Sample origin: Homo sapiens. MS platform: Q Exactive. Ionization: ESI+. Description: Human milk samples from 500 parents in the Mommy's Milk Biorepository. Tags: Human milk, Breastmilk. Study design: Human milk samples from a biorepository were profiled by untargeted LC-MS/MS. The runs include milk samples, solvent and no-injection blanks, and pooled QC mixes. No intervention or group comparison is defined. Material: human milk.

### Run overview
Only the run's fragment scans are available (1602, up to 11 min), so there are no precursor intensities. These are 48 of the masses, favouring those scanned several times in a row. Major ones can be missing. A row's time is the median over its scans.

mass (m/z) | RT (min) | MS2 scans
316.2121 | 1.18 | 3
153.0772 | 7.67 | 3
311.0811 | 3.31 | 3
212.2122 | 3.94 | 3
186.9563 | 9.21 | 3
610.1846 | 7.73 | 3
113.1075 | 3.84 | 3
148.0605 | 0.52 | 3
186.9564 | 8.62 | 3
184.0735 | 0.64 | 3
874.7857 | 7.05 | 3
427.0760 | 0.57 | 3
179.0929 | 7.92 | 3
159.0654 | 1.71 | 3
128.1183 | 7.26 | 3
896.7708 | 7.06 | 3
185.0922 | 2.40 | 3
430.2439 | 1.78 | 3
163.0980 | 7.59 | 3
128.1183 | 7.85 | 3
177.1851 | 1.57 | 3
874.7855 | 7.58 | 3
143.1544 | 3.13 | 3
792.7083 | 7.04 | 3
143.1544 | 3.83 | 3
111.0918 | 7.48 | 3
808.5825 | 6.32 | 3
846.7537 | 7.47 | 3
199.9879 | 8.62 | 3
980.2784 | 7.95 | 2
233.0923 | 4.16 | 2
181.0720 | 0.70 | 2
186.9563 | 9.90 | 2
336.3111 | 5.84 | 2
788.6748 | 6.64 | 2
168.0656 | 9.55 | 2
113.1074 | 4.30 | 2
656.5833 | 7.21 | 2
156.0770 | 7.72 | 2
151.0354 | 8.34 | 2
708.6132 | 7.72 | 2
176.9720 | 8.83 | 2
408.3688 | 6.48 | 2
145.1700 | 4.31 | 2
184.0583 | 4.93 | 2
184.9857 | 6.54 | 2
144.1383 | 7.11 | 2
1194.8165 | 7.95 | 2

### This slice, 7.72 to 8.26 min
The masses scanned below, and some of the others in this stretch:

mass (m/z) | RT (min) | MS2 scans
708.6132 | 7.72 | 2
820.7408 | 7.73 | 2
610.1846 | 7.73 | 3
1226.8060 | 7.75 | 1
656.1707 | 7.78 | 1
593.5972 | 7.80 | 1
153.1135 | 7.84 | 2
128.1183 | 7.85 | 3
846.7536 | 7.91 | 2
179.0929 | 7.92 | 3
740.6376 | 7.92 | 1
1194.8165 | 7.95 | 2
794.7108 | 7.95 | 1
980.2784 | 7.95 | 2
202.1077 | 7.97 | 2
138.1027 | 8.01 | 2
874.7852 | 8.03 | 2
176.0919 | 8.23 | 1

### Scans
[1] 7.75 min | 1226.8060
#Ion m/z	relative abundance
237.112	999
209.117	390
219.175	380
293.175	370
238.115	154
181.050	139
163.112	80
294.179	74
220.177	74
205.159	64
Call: By mass alone: 163.112 C11H15O+.

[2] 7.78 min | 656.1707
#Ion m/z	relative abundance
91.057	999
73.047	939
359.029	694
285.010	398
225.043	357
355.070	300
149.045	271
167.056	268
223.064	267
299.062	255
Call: Reads as siloxane background ion.

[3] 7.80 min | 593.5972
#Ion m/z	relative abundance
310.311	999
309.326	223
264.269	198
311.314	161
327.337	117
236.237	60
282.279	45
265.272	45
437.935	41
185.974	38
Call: Likely CCCCCCCCCCCCCCCCCC(=O)NCCNC(=O)CCCCCCCCCCCCCCCCC or a close isomer (C38H76N2O2, [M+H]+).
Peak assignments: 236.237 C16H30N+ | 264.269 C18H34N+ | 282.279 C18H36NO+ | 309.326 C20H41N2+ | 310.311 C20H40NO+ | 327.337 C20H43N2O+

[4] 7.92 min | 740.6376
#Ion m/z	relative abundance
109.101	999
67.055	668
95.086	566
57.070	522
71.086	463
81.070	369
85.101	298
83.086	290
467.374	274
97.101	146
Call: Likely formula C44H82O7 ([M+NH4]+, ion C44H86NO7+).
Peak assignments: 57.070 C4H9+ | 67.055 C5H7+ | 71.086 C5H11+ | 81.070 C6H9+ | 83.086 C6H11+ | 85.101 C6H13+ | 95.086 C7H11+ | 97.101 C7H13+ | 109.101 C8H13+ | 467.374 C28H51O5+

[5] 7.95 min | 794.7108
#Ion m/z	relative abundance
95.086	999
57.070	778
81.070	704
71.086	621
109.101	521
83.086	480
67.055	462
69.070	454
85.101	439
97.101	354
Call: By mass alone: 109.101 C8H13+, 97.101 C7H13+, 95.086 C7H11+, 85.101 C6H13+, 83.086 C6H11+, 81.070 C6H9+, 71.086 C5H11+, 69.070 C5H9+, 67.055 C5H7+, 57.070 C4H9+.

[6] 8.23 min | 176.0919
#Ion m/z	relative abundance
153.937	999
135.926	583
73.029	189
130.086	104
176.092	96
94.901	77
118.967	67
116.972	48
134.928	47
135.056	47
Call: The ion is C7H14NO4+. This scan alone may not settle the call. Much of the strong signal is not assigned to this ion.

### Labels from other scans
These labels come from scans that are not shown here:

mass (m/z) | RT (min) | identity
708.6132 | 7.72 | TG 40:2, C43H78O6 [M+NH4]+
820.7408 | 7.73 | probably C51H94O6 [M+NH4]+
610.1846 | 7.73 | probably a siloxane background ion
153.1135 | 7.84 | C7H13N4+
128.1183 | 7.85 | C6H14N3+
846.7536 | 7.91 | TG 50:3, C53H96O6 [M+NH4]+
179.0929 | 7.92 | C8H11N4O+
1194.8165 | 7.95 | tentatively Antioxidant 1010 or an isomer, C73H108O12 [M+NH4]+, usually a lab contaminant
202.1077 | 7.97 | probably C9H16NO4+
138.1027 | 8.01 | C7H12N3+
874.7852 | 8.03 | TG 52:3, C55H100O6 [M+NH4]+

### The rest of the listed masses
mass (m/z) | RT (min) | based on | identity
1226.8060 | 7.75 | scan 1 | unlabelled
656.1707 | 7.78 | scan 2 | probably a siloxane background ion
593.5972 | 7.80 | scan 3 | likely CCCCCCCCCCCCCCCCCC(=O)NCCNC(=O)CCCCCCCCCCCCCCCCC or an isomer, C38H76N2O2 [M+H]+, usually a lab contaminant
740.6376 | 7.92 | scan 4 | probably C44H82O7 [M+NH4]+
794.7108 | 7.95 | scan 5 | unlabelled
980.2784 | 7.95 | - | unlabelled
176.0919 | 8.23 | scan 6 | probably C7H14NO4+ (the spectrum may be mixed)